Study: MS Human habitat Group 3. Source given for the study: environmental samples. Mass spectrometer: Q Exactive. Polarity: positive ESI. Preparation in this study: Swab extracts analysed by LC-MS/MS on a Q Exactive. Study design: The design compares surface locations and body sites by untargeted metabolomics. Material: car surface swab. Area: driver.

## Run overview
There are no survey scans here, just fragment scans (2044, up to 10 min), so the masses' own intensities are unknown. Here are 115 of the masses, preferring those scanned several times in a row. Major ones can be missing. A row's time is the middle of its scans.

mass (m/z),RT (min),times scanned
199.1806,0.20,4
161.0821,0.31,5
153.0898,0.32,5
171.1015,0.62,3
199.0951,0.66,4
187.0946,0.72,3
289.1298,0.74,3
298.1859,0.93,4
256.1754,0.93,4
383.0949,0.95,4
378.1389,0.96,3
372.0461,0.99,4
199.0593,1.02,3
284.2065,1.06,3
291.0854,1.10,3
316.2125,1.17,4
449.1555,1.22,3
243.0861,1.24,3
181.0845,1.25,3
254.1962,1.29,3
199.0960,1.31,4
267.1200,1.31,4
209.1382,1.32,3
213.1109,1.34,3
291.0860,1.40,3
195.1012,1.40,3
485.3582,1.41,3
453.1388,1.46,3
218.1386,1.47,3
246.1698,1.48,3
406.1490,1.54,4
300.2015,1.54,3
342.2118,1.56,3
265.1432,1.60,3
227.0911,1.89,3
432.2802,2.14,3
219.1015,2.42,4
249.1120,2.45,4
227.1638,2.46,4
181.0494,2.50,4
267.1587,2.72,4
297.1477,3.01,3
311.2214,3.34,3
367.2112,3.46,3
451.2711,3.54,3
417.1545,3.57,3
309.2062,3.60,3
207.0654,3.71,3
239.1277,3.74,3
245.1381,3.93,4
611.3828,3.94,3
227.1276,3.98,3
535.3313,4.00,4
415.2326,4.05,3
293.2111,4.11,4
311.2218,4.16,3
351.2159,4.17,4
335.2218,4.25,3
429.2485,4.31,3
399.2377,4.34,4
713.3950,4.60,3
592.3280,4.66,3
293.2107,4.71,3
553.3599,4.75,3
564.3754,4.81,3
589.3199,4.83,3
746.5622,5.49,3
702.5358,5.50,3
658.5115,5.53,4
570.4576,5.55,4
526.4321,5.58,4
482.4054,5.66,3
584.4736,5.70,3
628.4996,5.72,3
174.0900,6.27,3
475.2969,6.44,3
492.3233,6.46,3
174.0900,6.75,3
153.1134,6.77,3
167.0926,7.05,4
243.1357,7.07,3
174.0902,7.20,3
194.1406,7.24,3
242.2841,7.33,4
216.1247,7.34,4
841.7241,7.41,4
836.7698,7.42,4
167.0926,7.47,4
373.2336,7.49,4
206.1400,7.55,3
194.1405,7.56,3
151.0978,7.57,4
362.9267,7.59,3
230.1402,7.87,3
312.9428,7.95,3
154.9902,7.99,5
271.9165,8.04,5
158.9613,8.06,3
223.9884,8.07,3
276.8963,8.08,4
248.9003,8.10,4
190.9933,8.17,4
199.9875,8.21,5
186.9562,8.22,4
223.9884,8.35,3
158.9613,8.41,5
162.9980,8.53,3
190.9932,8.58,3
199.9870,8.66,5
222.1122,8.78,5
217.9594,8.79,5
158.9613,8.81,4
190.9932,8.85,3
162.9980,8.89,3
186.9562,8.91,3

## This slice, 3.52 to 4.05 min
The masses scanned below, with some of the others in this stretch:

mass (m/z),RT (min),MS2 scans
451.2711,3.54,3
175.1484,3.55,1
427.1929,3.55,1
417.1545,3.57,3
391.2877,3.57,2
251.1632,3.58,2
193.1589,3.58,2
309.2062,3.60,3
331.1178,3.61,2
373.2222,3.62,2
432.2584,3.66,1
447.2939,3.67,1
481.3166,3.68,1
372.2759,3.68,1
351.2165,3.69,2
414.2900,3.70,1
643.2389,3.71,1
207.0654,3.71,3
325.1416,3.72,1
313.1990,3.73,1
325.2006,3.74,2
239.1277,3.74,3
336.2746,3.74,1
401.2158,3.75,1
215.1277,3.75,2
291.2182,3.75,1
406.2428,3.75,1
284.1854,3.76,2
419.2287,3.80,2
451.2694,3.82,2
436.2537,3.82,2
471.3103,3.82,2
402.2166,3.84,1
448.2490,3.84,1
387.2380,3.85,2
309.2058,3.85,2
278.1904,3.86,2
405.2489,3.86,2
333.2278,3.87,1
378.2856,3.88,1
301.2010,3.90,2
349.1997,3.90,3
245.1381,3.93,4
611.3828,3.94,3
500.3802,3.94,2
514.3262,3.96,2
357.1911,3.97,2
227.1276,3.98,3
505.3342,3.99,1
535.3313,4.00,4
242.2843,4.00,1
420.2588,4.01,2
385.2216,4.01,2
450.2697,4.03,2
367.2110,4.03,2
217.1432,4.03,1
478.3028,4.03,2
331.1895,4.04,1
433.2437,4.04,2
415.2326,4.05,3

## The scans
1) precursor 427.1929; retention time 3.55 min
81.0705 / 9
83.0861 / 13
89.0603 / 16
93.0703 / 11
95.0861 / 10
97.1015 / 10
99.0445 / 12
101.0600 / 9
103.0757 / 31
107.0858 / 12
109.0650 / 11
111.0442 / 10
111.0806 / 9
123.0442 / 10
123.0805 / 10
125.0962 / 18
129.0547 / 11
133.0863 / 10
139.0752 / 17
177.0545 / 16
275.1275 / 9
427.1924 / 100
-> Best ion formula, uncertain: C19H32NaO9+.
Assigned peaks: 427.1924 precursor; 275.1275 C16H19O4+; 177.0545 C10H9O3+; 139.0752 C8H11O2+; 129.0547 C6H9O3+; 125.0962 C8H13O+; 123.0805 C8H11O+; 123.0442 C7H7O2+; 111.0806 C7H11O+; 111.0442 C6H7O2+; 109.0650 C7H9O+; 107.0858 C8H11+; 103.0757 C5H11O2+; 101.0600 C5H9O2+; 99.0445 C5H7O2+; 97.1015 C7H13+; 95.0861 C7H11+; 93.0703 C7H9+; 89.0603 C4H9O2+; 83.0861 C6H11+; 81.0705 C6H9+

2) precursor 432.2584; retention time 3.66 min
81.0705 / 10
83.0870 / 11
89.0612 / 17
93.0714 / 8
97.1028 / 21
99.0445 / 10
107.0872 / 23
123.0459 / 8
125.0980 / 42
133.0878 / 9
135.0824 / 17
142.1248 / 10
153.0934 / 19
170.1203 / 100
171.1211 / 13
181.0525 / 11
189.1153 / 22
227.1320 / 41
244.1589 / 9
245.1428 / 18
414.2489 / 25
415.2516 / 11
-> The ion is C21H38NO8+. Another ion of the same compound would help confirm this. Much of the strong signal is not assigned to this ion.

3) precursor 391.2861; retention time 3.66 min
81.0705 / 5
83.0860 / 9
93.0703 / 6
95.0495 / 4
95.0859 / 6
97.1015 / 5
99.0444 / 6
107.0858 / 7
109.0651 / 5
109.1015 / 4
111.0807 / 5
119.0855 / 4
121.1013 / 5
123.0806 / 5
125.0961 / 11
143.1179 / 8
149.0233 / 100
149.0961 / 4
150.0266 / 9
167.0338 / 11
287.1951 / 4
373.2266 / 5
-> Best ion formula, uncertain: C24H39O4+. Confidence 0.87. Likely class: Benzene and substituted derivatives.
Assigned peaks: 167.0338 C8H7O4+; 149.0961 C10H13O+; 149.0233 C8H5O3+; 125.0961 C8H13O+; 123.0806 C8H11O+; 121.1013 C9H13+; 119.0855 C9H11+; 111.0807 C7H11O+; 109.0651 C7H9O+; 107.0858 C8H11+; 99.0444 C5H7O2+; 97.1015 C7H13+; 95.0859 C7H11+; 95.0495 C6H7O+; 93.0703 C7H9+; 83.0860 C6H11+; 81.0705 C6H9+

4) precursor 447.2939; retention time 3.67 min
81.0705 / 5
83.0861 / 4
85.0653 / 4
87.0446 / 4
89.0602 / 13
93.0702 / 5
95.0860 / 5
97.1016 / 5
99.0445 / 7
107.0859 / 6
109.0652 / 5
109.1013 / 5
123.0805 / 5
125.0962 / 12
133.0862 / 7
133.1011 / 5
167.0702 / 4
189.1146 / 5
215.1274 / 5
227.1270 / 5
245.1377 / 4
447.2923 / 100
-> [M+Na]+ of C21H44O8; a weak lead is PPG (7), CC(O)COC(C)COC(C)COC(C)COC(C)COC(C)COC(C)CO or something close to it. Another ion of the same compound would help confirm this. Confidence 0.54.
Assigned peaks: 447.2923 precursor; 245.1377 C12H21O5+; 227.1270 C12H19O4+; 215.1274 C11H19O4+; 167.0702 C9H11O3+; 125.0962 C8H13O+; 123.0805 C8H11O+; 109.1013 C8H13+; 109.0652 C7H9O+; 107.0859 C8H11+; 99.0445 C5H7O2+; 97.1016 C7H13+; 95.0860 C7H11+; 93.0702 C7H9+; 89.0602 C4H9O2+; 87.0446 C4H7O2+; 85.0653 C5H9O+; 83.0861 C6H11+; 81.0705 C6H9+

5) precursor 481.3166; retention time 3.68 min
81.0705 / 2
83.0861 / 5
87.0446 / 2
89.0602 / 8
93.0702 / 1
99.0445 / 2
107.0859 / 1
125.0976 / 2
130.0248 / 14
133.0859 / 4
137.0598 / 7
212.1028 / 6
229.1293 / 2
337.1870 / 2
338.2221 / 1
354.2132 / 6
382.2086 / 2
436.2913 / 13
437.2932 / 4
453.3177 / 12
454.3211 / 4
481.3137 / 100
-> Low-mass fragments fit 107.0859 C8H11+, 99.0445 C5H7O2+, 93.0702 C7H9+, 89.0602 C4H9O2+, 87.0446 C4H7O2+, 83.0861 C6H11+, 81.0705 C6H9+. Possible markers: 89.0602 (polyethylene glycol unit). No confident formula. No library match.

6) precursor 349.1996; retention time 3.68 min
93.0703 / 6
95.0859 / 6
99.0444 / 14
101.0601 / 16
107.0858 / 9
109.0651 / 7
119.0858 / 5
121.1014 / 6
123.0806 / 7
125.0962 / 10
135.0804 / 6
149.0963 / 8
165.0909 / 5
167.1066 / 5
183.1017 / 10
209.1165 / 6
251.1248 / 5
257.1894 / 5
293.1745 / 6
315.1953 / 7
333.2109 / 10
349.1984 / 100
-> Low-mass fragments fit 149.0963 C10H13O+, 125.0962 C8H13O+, 123.0806 C8H11O+, 121.1014 C9H13+, 119.0858 C9H11+, 109.0651 C7H9O+, 107.0858 C8H11+, 101.0601 C5H9O2+, 99.0444 C5H7O2+, 95.0859 C7H11+, 93.0703 C7H9+. No confident formula. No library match.

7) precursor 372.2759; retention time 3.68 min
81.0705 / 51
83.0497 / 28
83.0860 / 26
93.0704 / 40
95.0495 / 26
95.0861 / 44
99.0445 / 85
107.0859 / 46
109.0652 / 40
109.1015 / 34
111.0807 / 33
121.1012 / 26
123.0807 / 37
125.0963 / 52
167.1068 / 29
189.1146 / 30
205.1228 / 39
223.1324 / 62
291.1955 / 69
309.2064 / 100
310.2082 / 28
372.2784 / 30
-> Best ion formula, uncertain: C20H38NO5+. This scan alone may not settle the call. Confidence 0.60.
Assigned peaks: 372.2784 precursor; 309.2064 C18H29O4+; 291.1955 C18H27O3+; 189.1146 C12H15NO+•; 167.1068 C10H15O2+; 125.0963 C8H13O+; 123.0807 C8H11O+; 121.1012 C9H13+; 111.0807 C7H11O+; 109.1015 C8H13+; 109.0652 C7H9O+; 107.0859 C8H11+; 99.0445 C5H7O2+; 95.0861 C7H11+; 95.0495 C6H7O+; 93.0704 C7H9+; 83.0860 C6H11+; 83.0497 C5H7O+; 81.0705 C6H9+

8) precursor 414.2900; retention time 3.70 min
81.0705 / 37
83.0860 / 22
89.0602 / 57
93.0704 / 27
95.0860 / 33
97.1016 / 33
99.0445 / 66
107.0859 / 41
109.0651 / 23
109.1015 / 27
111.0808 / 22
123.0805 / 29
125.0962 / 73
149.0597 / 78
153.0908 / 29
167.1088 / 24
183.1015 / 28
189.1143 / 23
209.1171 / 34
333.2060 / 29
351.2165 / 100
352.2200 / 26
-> Low-mass fragments fit 111.0808 C7H11O+, 109.1015 C8H13+, 109.0651 C7H9O+, 107.0859 C8H11+, 99.0445 C5H7O2+, 97.1016 C7H13+, 95.0860 C7H11+, 93.0704 C7H9+, 89.0602 C4H9O2+, 83.0860 C6H11+, 81.0705 C6H9+. Possible markers: 89.0602 (polyethylene glycol unit). No confident formula. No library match.

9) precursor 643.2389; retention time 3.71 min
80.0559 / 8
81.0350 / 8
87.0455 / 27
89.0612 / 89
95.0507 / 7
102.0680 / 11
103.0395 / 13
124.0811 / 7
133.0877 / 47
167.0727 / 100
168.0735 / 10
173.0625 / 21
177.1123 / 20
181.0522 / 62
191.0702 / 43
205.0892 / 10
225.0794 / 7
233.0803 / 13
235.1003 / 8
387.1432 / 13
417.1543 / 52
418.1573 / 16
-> The ion is C33H39O13+. This scan alone may not settle the call.

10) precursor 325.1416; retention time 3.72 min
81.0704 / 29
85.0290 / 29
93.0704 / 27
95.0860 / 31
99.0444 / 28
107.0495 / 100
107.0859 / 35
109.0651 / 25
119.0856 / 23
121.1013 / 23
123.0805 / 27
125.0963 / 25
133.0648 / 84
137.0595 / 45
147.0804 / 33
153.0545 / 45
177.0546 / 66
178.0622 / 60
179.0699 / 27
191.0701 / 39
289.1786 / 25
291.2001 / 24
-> Low-mass fragments fit 125.0963 C8H13O+, 121.1013 C9H13+, 119.0856 C9H11+, 109.0651 C7H9O+, 107.0859 C8H11+, 107.0495 C7H7O+, 99.0444 C5H7O2+, 95.0860 C7H11+, 93.0704 C7H9+, 85.0290 C4H5O2+, 81.0704 C6H9+. Formula candidates: C13H26O7P+, score 0.33; C20H21O4+, score 0.26. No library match. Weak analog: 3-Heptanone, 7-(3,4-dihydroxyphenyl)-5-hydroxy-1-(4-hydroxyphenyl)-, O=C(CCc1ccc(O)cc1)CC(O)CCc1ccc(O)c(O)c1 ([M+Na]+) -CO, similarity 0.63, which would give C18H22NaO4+.

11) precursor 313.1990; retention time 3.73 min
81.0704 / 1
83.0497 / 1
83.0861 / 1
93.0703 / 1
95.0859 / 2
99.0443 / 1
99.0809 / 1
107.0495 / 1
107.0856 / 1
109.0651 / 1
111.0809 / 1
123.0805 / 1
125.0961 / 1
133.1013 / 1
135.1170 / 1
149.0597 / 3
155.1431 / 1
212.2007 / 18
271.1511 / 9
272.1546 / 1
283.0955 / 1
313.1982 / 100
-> Low-mass fragments fit 107.0856 C8H11+, 95.0859 C7H11+, 93.0703 C7H9+, 83.0861 C6H11+, 81.0704 C6H9+. No confident formula. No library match.

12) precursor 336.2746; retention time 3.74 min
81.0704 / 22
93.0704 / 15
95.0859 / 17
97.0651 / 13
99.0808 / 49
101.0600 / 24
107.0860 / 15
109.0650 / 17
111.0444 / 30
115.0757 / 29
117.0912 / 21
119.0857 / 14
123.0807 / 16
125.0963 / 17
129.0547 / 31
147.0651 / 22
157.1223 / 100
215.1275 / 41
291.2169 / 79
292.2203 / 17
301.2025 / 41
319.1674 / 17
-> Best ion formula, uncertain: C17H38NO5+. The call may need more than this one scan. Confidence 0.64.
Assigned peaks: 291.2169 C15H31O5+ (loss of C2H7N); 157.1223 C9H17O2+; 147.0651 C6H11O4+; 129.0547 C6H9O3+; 125.0963 C8H13O+; 123.0807 C8H11O+; 119.0857 C9H11+; 117.0912 C6H13O2+; 115.0757 C6H11O2+; 111.0444 C6H7O2+; 109.0650 C7H9O+; 107.0860 C8H11+; 101.0600 C5H9O2+; 99.0808 C6H11O+; 97.0651 C6H9O+; 95.0859 C7H11+; 93.0704 C7H9+; 81.0704 C6H9+

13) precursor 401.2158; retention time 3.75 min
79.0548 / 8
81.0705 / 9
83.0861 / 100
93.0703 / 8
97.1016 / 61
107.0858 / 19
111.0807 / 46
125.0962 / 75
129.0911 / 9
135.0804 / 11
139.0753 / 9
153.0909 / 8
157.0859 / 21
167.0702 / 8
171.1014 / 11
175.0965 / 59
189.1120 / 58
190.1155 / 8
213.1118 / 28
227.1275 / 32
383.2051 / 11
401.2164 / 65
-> Best ion formula, uncertain: C20H33O8+. Confidence 0.70.
Assigned peaks: 401.2164 precursor; 383.2051 C20H31O7+ (loss of H2O); 227.1275 C12H19O4+; 213.1118 C11H17O4+; 189.1120 C9H17O4+; 175.0965 C8H15O4+; 171.1014 C9H15O3+; 167.0702 C9H11O3+; 157.0859 C8H13O3+; 153.0909 C9H13O2+; 139.0753 C8H11O2+; 135.0804 C9H11O+; 129.0911 C7H13O2+; 125.0962 C8H13O+; 111.0807 C7H11O+; 107.0858 C8H11+; 97.1016 C7H13+; 93.0703 C7H9+; 83.0861 C6H11+; 81.0705 C6H9+; 79.0548 C6H7+

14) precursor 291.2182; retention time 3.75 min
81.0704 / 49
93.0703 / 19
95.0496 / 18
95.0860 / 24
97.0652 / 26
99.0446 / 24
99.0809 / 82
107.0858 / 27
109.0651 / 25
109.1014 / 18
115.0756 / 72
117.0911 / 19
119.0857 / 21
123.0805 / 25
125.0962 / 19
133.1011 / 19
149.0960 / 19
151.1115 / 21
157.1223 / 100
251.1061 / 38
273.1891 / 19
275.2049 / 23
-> Low-mass fragments fit 117.0911 C6H13O2+, 115.0756 C6H11O2+, 99.0809 C6H11O+, 81.0704 C6H9+. No confident formula. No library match.

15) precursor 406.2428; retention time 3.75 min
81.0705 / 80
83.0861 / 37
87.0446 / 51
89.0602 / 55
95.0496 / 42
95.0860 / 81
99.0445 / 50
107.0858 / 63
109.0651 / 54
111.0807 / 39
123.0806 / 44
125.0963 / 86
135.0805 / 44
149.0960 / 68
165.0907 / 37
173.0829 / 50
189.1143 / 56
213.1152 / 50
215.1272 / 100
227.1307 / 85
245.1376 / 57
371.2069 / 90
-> Best ion formula, uncertain: C19H36NO8+. Confidence 0.51.
Assigned peaks: 371.2069 C19H31O7+ (loss of H2O + NH3); 245.1376 C12H21O5+; 215.1272 C11H19O4+; 213.1152 C14H15NO+•; 189.1143 C12H15NO+•; 173.0829 C11H11NO+•; 165.0907 C10H13O2+; 149.0960 C10H13O+; 135.0805 C9H11O+; 125.0963 C8H13O+; 123.0806 C8H11O+; 111.0807 C7H11O+; 109.0651 C7H9O+; 107.0858 C8H11+; 99.0445 C5H7O2+; 95.0860 C7H11+; 95.0496 C6H7O+; 89.0602 C4H9O2+; 87.0446 C4H7O2+; 83.0861 C6H11+; 81.0705 C6H9+

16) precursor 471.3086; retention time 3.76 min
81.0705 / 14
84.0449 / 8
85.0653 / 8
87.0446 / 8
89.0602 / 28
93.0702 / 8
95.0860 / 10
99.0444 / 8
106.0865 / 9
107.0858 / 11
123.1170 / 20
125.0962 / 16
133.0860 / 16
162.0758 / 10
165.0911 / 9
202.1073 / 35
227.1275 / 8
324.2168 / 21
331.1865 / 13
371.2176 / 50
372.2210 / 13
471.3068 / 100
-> Best ion formula, uncertain: C24H43N2O7+. This scan alone may not settle the call. Confidence 0.70.
Assigned peaks: 471.3068 precursor; 371.2176 C18H31N2O6+; 331.1865 C15H27N2O6+; 324.2168 C18H30NO4+; 227.1275 C12H19O4+; 202.1073 C9H16NO4+; 165.0911 C10H13O2+; 162.0758 C6H12NO4+; 125.0962 C8H13O+; 123.1170 C9H15+; 107.0858 C8H11+; 106.0865 C4H12NO2+; 99.0444 C5H7O2+; 95.0860 C7H11+; 93.0702 C7H9+; 87.0446 C4H7O2+; 85.0653 C5H9O+; 84.0449 C4H6NO+; 81.0705 C6H9+

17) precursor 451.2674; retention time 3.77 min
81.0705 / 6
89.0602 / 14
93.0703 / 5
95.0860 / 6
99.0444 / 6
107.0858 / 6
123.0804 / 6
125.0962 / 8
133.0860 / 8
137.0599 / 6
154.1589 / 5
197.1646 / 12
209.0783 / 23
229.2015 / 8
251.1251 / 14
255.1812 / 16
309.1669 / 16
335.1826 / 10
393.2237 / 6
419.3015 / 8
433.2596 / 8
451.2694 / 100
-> Low-mass fragments fit 154.1589 C10H20N+, 107.0858 C8H11+, 99.0444 C5H7O2+, 95.0860 C7H11+, 93.0703 C7H9+, 89.0602 C4H9O2+, 81.0705 C6H9+. Possible markers: 89.0602 (polyethylene glycol unit). No confident formula. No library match.

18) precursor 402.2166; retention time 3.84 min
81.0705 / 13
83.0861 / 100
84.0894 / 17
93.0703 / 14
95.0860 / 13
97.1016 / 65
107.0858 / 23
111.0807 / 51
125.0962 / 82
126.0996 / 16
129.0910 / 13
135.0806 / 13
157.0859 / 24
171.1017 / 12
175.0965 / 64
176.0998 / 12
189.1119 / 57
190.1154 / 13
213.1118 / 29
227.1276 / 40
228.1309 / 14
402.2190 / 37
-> Low-mass fragments fit 135.0806 C9H11O+, 111.0807 C7H11O+, 107.0858 C8H11+, 97.1016 C7H13+, 95.0860 C7H11+, 93.0703 C7H9+, 83.0861 C6H11+, 81.0705 C6H9+. No confident formula. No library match.

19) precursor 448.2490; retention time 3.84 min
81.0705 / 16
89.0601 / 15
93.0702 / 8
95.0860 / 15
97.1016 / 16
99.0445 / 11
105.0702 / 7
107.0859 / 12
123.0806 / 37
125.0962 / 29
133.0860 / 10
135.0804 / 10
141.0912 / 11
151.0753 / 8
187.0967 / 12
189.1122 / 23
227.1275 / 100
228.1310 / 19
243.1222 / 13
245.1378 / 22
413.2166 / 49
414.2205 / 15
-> Low-mass fragments fit 141.0912 C8H13O2+, 123.0806 C8H11O+, 107.0859 C8H11+, 105.0702 C8H9+, 99.0445 C5H7O2+, 97.1016 C7H13+, 95.0860 C7H11+, 93.0702 C7H9+, 89.0601 C4H9O2+, 81.0705 C6H9+. No confident formula. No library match.

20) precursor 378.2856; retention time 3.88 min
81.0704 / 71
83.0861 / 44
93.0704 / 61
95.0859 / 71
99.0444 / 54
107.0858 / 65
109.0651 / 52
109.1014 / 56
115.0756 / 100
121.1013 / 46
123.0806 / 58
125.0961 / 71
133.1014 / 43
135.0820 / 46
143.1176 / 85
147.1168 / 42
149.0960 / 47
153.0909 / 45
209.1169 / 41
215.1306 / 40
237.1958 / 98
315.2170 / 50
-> Low-mass fragments fit 147.1168 C11H15+, 121.1013 C9H13+, 115.0756 C6H11O2+, 109.1014 C8H13+, 109.0651 C7H9O+, 107.0858 C8H11+, 99.0444 C5H7O2+, 95.0859 C7H11+, 93.0704 C7H9+, 83.0861 C6H11+, 81.0704 C6H9+. No confident formula. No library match.

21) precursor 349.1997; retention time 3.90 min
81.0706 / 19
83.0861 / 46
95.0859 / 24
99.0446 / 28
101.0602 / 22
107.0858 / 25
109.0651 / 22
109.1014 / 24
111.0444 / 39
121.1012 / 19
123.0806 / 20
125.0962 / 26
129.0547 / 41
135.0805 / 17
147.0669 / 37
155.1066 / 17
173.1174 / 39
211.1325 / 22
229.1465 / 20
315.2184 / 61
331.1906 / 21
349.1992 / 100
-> Best ion formula, uncertain: C20H29O5+. Confidence 0.77.
Assigned peaks: 349.1992 precursor; 331.1906 C20H27O4+ (loss of H2O); 211.1325 C12H19O3+; 173.1174 C9H17O3+; 155.1066 C9H15O2+; 135.0805 C9H11O+; 129.0547 C6H9O3+; 125.0962 C8H13O+; 123.0806 C8H11O+; 121.1012 C9H13+; 111.0444 C6H7O2+; 109.1014 C8H13+; 109.0651 C7H9O+; 107.0858 C8H11+; 101.0602 C5H9O2+; 99.0446 C5H7O2+; 95.0859 C7H11+; 83.0861 C6H11+; 81.0706 C6H9+

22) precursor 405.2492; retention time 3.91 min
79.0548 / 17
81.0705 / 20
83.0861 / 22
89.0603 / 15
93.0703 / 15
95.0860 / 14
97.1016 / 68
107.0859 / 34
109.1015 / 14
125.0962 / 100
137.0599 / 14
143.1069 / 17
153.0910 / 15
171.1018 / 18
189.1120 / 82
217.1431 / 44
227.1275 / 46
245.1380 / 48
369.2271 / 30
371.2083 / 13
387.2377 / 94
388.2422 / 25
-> Best ion formula, uncertain: C20H37O8+.
Assigned peaks: 387.2377 C20H35O7+ (loss of H2O); 371.2083 C19H31O7+; 369.2271 C20H33O6+ (loss of 2 H2O); 245.1380 C12H21O5+; 227.1275 C12H19O4+; 217.1431 C11H21O4+; 189.1120 C9H17O4+; 171.1018 C9H15O3+; 153.0910 C9H13O2+; 143.1069 C8H15O2+; 137.0599 C8H9O2+; 125.0962 C8H13O+; 109.1015 C8H13+; 107.0859 C8H11+; 97.1016 C7H13+; 95.0860 C7H11+; 93.0703 C7H9+; 89.0603 C4H9O2+; 83.0861 C6H11+; 81.0705 C6H9+; 79.0548 C6H7+

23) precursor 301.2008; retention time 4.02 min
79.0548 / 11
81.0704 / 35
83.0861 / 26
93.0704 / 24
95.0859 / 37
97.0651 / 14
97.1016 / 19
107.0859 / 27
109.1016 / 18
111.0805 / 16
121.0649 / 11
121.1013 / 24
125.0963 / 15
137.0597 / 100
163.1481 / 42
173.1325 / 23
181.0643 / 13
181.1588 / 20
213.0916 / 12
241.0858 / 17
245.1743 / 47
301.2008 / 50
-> Likely formula C16H28O5 ([M+H]+, ion C16H29O5+). Confidence 0.74.
Assigned peaks: 301.2008 precursor; 245.1743 C13H25O4+ (loss of C3H4O); 181.1588 C12H21O+; 173.1325 C13H17+; 163.1481 C12H19+; 137.0597 C8H9O2+; 125.0963 C8H13O+; 121.1013 C9H13+; 121.0649 C8H9O+; 111.0805 C7H11O+; 109.1016 C8H13+; 107.0859 C8H11+; 97.1016 C7H13+; 97.0651 C6H9O+; 95.0859 C7H11+; 93.0704 C7H9+; 83.0861 C6H11+; 81.0704 C6H9+; 79.0548 C6H7+
Chance of each structure for C16H28O5 [M+H]+: 0.13 13-(oxiran-2-ylmethoxy)-13-oxotridecanoic acid, O=C(O)CCCCCCCCCCCC(=O)OCC1CO1; 0.06 3-hydroxy-1,5-dioxacyclooctadecane-6,18-dione, O=C1CCCCCCCCCCCC(=O)OCC(O)CO1; 0.81 not listed

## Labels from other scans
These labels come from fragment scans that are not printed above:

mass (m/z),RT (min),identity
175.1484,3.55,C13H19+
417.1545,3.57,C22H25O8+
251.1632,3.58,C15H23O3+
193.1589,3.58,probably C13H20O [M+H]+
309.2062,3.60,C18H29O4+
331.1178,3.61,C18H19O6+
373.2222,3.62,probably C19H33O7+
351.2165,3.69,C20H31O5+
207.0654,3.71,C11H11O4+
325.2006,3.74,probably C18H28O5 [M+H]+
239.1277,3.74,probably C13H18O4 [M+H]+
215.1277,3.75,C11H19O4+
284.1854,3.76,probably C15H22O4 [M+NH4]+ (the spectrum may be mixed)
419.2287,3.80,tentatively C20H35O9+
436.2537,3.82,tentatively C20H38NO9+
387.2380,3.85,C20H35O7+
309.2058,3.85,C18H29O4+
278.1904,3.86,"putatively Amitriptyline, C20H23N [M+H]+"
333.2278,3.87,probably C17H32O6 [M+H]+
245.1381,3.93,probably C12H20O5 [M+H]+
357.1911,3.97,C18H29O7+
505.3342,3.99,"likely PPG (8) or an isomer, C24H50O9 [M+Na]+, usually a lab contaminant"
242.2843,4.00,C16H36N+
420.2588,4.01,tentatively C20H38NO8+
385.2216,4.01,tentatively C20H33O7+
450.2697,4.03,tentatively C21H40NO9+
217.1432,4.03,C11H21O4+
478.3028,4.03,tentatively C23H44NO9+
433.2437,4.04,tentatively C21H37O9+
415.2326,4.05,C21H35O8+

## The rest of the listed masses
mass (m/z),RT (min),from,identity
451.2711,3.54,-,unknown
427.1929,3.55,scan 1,tentatively C19H32NaO9+
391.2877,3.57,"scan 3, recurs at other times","tentatively C24H39O4+ (perhaps background, or a peak's tail)"
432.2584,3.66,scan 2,probably C21H38NO8+ (the spectrum may be mixed)
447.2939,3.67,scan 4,"tentatively PPG (7) or an isomer, C21H44O8 [M+Na]+, usually a lab contaminant"
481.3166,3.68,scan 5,unknown
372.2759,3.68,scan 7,tentatively C20H38NO5+
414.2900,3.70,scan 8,unknown
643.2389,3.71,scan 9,probably C33H39O13+
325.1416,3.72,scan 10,unknown
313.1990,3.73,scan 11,unknown
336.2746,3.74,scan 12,tentatively C17H38NO5+
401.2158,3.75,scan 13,tentatively C20H33O8+
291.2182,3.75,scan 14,unknown
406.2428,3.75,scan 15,tentatively C19H36NO8+
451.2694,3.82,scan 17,unknown
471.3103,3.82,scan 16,tentatively C24H43N2O7+
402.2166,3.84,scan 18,unknown
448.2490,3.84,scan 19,unknown
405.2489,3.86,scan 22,tentatively C20H37O8+
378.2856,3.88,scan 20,unknown
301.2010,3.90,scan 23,probably C16H28O5 [M+H]+
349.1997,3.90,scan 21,tentatively C20H29O5+
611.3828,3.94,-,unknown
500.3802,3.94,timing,"probably [M+NH4]+ of the molecule that gives 505.3342 (likely PPG (8) or an isomer), usually a lab contaminant"
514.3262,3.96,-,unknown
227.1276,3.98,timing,probably [M+H-H2O]+ of the molecule that gives 245.1381 (C12H20O5)
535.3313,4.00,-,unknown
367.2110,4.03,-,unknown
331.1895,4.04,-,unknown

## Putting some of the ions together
- At 3.93 min, 2 masses probably come from one molecule, C12H20O5: 245.1381 [M+H]+ and 227.1276 [M+H-H2O]+.
- At 3.99 min, 2 masses probably come from one molecule, likely PPG (8) or an isomer (C24H50O9), usually a lab contaminant: 505.3342 [M+Na]+ and 500.3802 [M+NH4]+.